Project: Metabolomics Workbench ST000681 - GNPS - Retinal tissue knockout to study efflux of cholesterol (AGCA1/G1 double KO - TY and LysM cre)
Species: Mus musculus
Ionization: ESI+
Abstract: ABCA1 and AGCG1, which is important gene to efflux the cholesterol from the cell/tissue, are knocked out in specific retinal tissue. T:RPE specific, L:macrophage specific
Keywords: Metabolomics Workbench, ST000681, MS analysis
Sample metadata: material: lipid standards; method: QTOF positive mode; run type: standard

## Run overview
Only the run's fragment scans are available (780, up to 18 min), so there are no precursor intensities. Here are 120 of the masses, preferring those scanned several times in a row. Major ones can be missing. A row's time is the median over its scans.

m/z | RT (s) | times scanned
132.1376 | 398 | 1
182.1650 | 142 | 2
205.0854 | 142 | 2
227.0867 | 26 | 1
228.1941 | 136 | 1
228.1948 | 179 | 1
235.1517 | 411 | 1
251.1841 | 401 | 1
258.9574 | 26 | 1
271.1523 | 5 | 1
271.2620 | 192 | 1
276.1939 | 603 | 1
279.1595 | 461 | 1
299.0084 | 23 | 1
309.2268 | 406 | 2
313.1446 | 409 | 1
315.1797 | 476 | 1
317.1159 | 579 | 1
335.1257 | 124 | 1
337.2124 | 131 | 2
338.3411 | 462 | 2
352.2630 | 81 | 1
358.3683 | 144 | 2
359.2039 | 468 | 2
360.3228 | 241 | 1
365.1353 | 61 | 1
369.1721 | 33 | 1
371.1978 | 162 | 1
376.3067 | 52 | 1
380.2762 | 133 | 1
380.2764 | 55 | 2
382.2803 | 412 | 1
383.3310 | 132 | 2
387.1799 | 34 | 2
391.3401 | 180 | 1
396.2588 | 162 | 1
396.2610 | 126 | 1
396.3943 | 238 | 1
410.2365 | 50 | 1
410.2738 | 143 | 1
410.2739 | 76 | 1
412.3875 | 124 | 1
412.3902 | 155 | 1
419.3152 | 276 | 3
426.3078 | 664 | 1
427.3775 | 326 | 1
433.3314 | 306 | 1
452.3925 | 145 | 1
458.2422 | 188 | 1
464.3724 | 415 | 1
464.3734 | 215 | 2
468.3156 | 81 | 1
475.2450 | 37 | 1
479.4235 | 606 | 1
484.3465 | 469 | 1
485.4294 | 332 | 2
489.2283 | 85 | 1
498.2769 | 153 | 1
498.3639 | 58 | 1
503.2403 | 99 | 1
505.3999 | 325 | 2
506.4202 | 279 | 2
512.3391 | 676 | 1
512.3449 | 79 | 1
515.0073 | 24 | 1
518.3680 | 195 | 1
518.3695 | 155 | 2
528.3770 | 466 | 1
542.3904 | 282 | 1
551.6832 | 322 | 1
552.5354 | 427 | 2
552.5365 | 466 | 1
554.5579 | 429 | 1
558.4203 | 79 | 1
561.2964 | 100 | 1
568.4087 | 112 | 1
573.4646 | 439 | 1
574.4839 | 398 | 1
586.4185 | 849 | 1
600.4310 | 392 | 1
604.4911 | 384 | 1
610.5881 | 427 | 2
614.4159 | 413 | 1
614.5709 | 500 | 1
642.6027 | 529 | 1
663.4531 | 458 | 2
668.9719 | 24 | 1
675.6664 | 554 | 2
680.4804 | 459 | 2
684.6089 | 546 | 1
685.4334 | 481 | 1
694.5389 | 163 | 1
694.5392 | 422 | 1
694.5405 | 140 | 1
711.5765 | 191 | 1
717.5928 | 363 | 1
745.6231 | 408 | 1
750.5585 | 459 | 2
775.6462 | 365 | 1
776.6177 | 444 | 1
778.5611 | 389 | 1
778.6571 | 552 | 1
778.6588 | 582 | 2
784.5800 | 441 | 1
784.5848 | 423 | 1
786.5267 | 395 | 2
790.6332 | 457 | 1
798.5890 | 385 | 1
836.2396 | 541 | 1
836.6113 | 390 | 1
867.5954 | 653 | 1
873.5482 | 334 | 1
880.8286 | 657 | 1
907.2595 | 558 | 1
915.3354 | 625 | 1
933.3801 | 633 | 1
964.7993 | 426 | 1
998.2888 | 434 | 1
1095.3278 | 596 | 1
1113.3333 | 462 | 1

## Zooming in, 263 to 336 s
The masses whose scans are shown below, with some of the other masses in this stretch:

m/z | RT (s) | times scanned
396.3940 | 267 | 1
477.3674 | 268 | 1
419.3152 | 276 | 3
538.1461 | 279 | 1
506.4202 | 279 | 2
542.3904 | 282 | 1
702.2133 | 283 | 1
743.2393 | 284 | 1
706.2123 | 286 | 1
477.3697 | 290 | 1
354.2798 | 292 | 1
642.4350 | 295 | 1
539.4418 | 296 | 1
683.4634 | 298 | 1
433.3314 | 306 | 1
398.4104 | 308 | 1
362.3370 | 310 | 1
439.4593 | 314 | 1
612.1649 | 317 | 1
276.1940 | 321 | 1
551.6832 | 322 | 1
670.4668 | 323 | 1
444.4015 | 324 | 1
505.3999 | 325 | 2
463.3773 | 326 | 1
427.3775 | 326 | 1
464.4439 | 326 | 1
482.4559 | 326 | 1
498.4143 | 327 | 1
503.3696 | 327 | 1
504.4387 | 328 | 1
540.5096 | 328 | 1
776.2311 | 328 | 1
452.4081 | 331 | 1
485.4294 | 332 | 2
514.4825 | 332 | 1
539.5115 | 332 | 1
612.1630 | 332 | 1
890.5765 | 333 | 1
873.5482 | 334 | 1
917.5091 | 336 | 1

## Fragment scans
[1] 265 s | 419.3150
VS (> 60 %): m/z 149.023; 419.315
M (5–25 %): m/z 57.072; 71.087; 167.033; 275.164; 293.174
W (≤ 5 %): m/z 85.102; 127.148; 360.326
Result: Likely Diisononyl phthalate, CC(C)CCCCCCOC(=O)c1ccccc1C(=O)OCCCCCCC(C)C or a close isomer (C26H42O4, [M+H]+). Confidence 0.76. Likely class: Benzene and substituted derivatives.
Assigned peaks:
  m/z 85.102 C6H13+
  m/z 127.148 C9H19+
  m/z 149.023 C8H5O3+
  m/z 167.033 C8H7O4+
  m/z 275.164 C17H23O3+
  m/z 293.174 C17H25O4+
  m/z 419.315 C26H43O4+ (precursor)

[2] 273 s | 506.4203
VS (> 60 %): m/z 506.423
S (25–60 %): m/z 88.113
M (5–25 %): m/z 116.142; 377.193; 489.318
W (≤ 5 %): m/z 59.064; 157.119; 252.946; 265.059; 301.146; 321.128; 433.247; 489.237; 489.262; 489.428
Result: Small ions: 116.142 C7H18N+, 88.113 C5H14N+.

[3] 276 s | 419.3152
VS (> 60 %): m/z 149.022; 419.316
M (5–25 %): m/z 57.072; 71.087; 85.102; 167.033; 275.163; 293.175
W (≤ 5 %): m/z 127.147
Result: Likely Diisononyl phthalate, CC(C)CCCCCCOC(=O)c1ccccc1C(=O)OCCCCCCC(C)C or a close isomer (C26H42O4, [M+H]+). Confidence 0.76. Likely class: Benzene and substituted derivatives.
Assigned peaks:
  m/z 71.087 C5H11+
  m/z 85.102 C6H13+
  m/z 127.147 C9H19+
  m/z 149.022 C8H5O3+
  m/z 167.033 C8H7O4+
  m/z 275.163 C17H23O3+
  m/z 293.175 C17H25O4+
  m/z 419.316 C26H43O4+ (precursor)

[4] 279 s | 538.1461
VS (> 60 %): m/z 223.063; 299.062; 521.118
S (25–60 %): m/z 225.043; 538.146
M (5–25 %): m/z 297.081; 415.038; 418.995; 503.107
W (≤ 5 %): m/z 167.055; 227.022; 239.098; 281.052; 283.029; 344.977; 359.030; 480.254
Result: Likely siloxane background ion. Confidence 0.95.

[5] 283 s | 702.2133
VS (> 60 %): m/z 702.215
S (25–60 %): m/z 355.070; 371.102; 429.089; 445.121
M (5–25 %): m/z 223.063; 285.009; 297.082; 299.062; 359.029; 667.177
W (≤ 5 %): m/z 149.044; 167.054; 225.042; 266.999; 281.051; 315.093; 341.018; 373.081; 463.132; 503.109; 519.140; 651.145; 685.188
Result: Likely siloxane background ion. Confidence 0.95.

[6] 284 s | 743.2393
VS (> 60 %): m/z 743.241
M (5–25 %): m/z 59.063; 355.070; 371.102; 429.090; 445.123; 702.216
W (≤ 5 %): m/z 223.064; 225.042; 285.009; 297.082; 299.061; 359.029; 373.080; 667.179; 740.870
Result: Likely siloxane background ion. Confidence 0.95.

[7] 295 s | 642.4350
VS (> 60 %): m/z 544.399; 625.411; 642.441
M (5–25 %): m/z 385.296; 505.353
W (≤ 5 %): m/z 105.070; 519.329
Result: Ranked ion formulas (unconfirmed): C38H60NO7+, score 0.48.

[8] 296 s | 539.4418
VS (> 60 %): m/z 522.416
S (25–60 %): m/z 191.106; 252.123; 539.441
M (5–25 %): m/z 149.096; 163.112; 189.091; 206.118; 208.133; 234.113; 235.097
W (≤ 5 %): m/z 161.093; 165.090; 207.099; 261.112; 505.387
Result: Best ion formula, uncertain: C31H59N2O5+. Confidence 0.56.
Assigned peaks:
  m/z 149.096 C10H13O+
  m/z 163.112 C11H15O+
  m/z 189.091 C12H13O2+
  m/z 191.106 C12H15O2+
  m/z 206.118 C12H16NO2+
  m/z 208.133 C12H18NO2+
  m/z 234.113 C13H16NO3+
  m/z 235.097 C13H15O4+
  m/z 252.123 C13H18NO4+
  m/z 261.112 C15H17O4+
  m/z 522.416 C31H56NO5+ (NH3 lost)
  m/z 539.441 C31H59N2O5+ (precursor)

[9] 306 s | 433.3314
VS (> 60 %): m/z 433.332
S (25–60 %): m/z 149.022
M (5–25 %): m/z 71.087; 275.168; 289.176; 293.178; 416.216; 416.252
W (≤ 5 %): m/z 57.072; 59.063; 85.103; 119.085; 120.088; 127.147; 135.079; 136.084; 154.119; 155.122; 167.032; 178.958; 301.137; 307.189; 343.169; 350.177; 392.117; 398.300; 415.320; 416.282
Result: [M+H]+ of C27H44O4; a weak lead is CCCCCCCCCCOC(=O)c1ccccc1C(=O)OCCC(C)CC(C)(C)C or something close to it. Confidence 0.50. Likely class: Benzene and substituted derivatives. A better scan would help confirm this.
Assigned peaks:
  m/z 71.087 C5H11+
  m/z 119.085 C9H11+
  m/z 149.022 C8H5O3+
  m/z 307.189 C18H27O4+
  m/z 433.332 C27H45O4+ (precursor)

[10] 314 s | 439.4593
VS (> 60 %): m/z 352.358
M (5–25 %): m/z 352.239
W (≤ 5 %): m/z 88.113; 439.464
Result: Ranked ion formulas (unconfirmed): C28H59N2O+, score 0.11.

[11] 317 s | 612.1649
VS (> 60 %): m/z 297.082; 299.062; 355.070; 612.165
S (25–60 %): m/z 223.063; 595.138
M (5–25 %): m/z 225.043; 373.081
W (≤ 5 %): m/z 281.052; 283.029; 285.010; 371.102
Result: Likely siloxane background ion. Confidence 0.95.

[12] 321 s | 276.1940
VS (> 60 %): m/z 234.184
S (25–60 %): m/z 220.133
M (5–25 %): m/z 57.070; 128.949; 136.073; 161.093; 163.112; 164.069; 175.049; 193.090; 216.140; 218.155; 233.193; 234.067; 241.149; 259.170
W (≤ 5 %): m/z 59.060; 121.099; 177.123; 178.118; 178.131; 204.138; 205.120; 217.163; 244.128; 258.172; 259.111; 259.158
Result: Precursor loses C2H2O to 234.184. Ranked ion formulas (unconfirmed): C17H26NO2+, score 0.59. The first would be C17H25NO2 as [M+H]+. Under C17H26NO2+: fragments: 259.170 C17H23O2+, 234.184 C15H24NO+, 220.133 C13H18NO2+, 218.155 C14H20NO+, 216.140 C14H18NO+, 164.069 C9H10NO2+, 163.112 C11H15O+, 57.070 C4H9+.

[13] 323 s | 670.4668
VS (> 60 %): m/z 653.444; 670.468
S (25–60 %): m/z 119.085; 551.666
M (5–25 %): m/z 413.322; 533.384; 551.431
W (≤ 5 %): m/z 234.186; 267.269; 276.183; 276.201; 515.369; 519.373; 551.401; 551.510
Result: Likely formula C40H60O7 ([M+NH4]+, ion C40H64NO7+). Confidence 0.76.
Assigned peaks:
  m/z 119.085 C9H11+
  m/z 413.322 C24H45O5+
  m/z 515.369 C32H51O5+
  m/z 533.384 C32H53O6+
  m/z 551.431 C33H59O6+
  m/z 653.444 C40H61O7+ (NH3 lost)
  m/z 670.468 C40H64NO7+ (precursor)

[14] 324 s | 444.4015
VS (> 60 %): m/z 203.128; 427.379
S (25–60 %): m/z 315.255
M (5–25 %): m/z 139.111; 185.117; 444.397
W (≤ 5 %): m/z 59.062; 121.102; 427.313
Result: Likely formula C26H50O4 ([M+NH4]+, ion C26H54NO4+). Confidence 1.00. Likely class: Fatty Acyls.
Assigned peaks:
  m/z 139.111 C9H15O+
  m/z 185.117 C10H17O3+
  m/z 203.128 C10H19O4+
  m/z 315.255 C18H35O4+
  m/z 427.379 C26H51O4+ (NH3 lost)

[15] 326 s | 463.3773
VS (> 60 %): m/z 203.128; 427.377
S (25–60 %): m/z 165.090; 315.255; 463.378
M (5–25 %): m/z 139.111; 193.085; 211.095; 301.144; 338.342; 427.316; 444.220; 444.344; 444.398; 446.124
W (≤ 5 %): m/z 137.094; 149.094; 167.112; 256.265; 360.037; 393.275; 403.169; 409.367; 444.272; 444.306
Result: Ranked ion formulas (unconfirmed): C29H51O4+, score 0.62. The first would be C29H50O4 as [M+H]+. Under C29H51O4+: fragments: 315.255 C18H35O4+, 211.095 C11H15O4+, 203.128 C10H19O4+, 193.085 C11H13O3+, 165.090 C10H13O2+, 139.111 C9H15O+.

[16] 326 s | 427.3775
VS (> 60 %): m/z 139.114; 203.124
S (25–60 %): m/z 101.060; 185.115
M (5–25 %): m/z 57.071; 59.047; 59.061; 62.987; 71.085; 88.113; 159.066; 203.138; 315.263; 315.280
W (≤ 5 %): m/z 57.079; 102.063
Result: Elutes with scan 14, and the two masses fit one molecule, C26H50O4, as [M+NH4]+ there and [M+H]+ here. From this scan alone: Small ions: 71.085 C5H11+, 59.061 C2H7N2+.

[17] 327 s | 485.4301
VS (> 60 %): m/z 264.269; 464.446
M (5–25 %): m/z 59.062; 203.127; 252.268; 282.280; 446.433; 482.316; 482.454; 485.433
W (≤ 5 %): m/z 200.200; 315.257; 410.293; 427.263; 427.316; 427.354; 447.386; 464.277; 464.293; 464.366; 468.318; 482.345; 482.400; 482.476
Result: Ion formula C28H57N2O4+; adduct and structure open. Another ion of the same compound would help confirm this. Confidence 0.91.
Assigned peaks:
  m/z 203.127 C10H19O4+
  m/z 252.268 C17H34N+
  m/z 264.269 C18H34N+
  m/z 282.280 C18H36NO+
  m/z 485.433 C28H57N2O4+ (precursor)

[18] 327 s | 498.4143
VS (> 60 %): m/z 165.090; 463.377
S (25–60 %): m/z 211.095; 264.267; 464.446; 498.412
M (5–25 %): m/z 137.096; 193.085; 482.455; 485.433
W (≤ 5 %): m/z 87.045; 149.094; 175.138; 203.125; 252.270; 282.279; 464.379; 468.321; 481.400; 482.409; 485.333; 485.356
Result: Ion formula C29H56NO5+; adduct and structure open. A better scan would help confirm this. Confidence 0.96.
Assigned peaks:
  m/z 137.096 C9H13O+
  m/z 165.090 C10H13O2+
  m/z 193.085 C11H13O3+
  m/z 211.095 C11H15O4+
  m/z 264.267 C18H34N+
  m/z 463.377 C29H51O4+ (H2O + NH3 lost)
  m/z 498.412 C29H56NO5+ (precursor)

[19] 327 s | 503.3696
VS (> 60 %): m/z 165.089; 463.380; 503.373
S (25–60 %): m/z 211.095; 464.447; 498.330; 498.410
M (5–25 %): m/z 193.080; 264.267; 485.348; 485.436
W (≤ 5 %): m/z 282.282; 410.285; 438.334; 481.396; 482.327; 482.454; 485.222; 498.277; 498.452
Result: Likely formula C29H52O5 ([M+Na]+, ion C29H52NaO5+). Another ion of the same compound would help confirm this. Confidence 0.87.
Assigned peaks:
  m/z 463.380 C29H51O4+ (HNaO lost)
  m/z 503.373 C29H52NaO5+ (precursor)

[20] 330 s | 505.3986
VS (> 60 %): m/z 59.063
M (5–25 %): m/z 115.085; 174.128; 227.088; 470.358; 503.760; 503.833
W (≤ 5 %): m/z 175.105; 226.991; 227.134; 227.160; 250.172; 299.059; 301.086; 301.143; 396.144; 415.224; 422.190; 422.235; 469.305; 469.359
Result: Precursor loses H2O + NH3 to 470.358. Small ions: 174.128 C12H16N+.

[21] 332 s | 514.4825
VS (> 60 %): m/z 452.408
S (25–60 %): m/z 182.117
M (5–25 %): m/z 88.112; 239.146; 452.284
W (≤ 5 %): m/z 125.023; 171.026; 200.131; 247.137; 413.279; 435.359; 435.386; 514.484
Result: Ranked ion formulas (unconfirmed): C31H64NO4+, score 0.75. Under C31H64NO4+: assigned product ions: 452.408 C28H54NO3+, 182.117 C10H16NO2+.

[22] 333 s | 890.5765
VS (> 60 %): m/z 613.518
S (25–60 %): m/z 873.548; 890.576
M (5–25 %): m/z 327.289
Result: Likely formula C46H81O13P ([M+NH4]+, ion C46H85NO13P+). Confidence 0.99. Likely class: Glycerophospholipids.
Assigned peaks:
  m/z 327.289 C20H39O3+
  m/z 613.518 C40H69O4+
  m/z 873.548 C46H82O13P+ (NH3 lost)
  m/z 890.576 C46H85NO13P+ (precursor)

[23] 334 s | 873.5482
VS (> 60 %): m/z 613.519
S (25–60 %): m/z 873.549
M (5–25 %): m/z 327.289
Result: Elutes with scan 22, and the two masses fit one molecule, C46H81O13P, as [M+NH4]+ there and [M+H]+ here. [M+H]+ of PI 37:4, C46H81O13P. Confidence 1.00.
Assigned peaks:
  m/z 327.289 C20H39O3+
  m/z 613.519 C40H69O4+
  m/z 873.549 C46H82O13P+ (precursor)

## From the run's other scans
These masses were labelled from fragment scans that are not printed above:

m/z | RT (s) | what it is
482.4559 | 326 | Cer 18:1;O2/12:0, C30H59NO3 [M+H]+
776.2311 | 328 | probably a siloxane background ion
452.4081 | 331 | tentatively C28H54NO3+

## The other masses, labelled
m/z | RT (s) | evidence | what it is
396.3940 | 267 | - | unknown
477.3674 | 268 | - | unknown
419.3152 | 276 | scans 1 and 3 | likely Diisononyl phthalate or an isomer, C26H42O4 [M+H]+, usually a lab contaminant
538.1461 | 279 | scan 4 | probably a siloxane background ion
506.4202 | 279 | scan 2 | unknown
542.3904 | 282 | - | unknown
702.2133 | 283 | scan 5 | probably a siloxane background ion
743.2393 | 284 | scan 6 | probably a siloxane background ion
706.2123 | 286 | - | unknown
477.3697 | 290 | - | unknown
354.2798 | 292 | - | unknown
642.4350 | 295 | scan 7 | unknown
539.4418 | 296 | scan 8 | tentatively C31H59N2O5+
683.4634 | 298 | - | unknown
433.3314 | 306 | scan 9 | tentatively CCCCCCCCCCOC(=O)c1ccccc1C(=O)OCCC(C)CC(C)(C)C or an isomer, C27H44O4 [M+H]+, usually a lab contaminant
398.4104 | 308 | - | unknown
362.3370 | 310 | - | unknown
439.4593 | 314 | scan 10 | unknown
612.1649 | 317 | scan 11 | probably a siloxane background ion
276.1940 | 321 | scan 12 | unknown
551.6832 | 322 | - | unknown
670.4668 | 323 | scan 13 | probably C40H60O7 [M+NH4]+
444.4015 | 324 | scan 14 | probably C26H50O4 [M+NH4]+
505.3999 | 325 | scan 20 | unknown
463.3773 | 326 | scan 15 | unknown
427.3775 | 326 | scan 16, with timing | probably [M+H]+ of the molecule that gives 444.4015 (C26H50O4)
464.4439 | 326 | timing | probably [M+H-H2O]+ of the molecule that gives 482.4559 (Cer 18:1;O2/12:0)
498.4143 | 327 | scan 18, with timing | probably [M+NH4]+ of the molecule that gives 503.3696 (C29H52O5)
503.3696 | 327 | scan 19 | probably C29H52O5 [M+Na]+
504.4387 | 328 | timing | probably [M+Na]+ of the molecule that gives 482.4559 (Cer 18:1;O2/12:0)
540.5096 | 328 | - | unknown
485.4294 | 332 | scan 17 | probably C28H57N2O4+
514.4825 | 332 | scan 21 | unknown
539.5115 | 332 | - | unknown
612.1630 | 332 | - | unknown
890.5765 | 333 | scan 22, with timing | probably [M+NH4]+ of the molecule that gives 873.5482 (PI 37:4)
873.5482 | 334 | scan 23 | PI 37:4, C46H81O13P [M+H]+
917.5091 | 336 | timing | probably [M+2Na-H]+ of the molecule that gives 873.5482 (PI 37:4)

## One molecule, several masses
- At 324 s, 2 masses probably come from one molecule, C26H50O4: 444.4015 [M+NH4]+ and 427.3775 [M+H]+.
- At 326 s, 3 masses probably come from one molecule, Cer 18:1;O2/12:0 (C30H59NO3): 482.4559 [M+H]+, 504.4387 [M+Na]+ and 464.4439 [M+H-H2O]+.
- At 327 s, 2 masses probably come from one molecule, C29H52O5: 503.3696 [M+Na]+ and 498.4143 [M+NH4]+.
- At 334 s, 3 masses probably come from one molecule, PI 37:4 (C46H81O13P): 873.5482 [M+H]+, 890.5765 [M+NH4]+ and 917.5091 [M+2Na-H]+.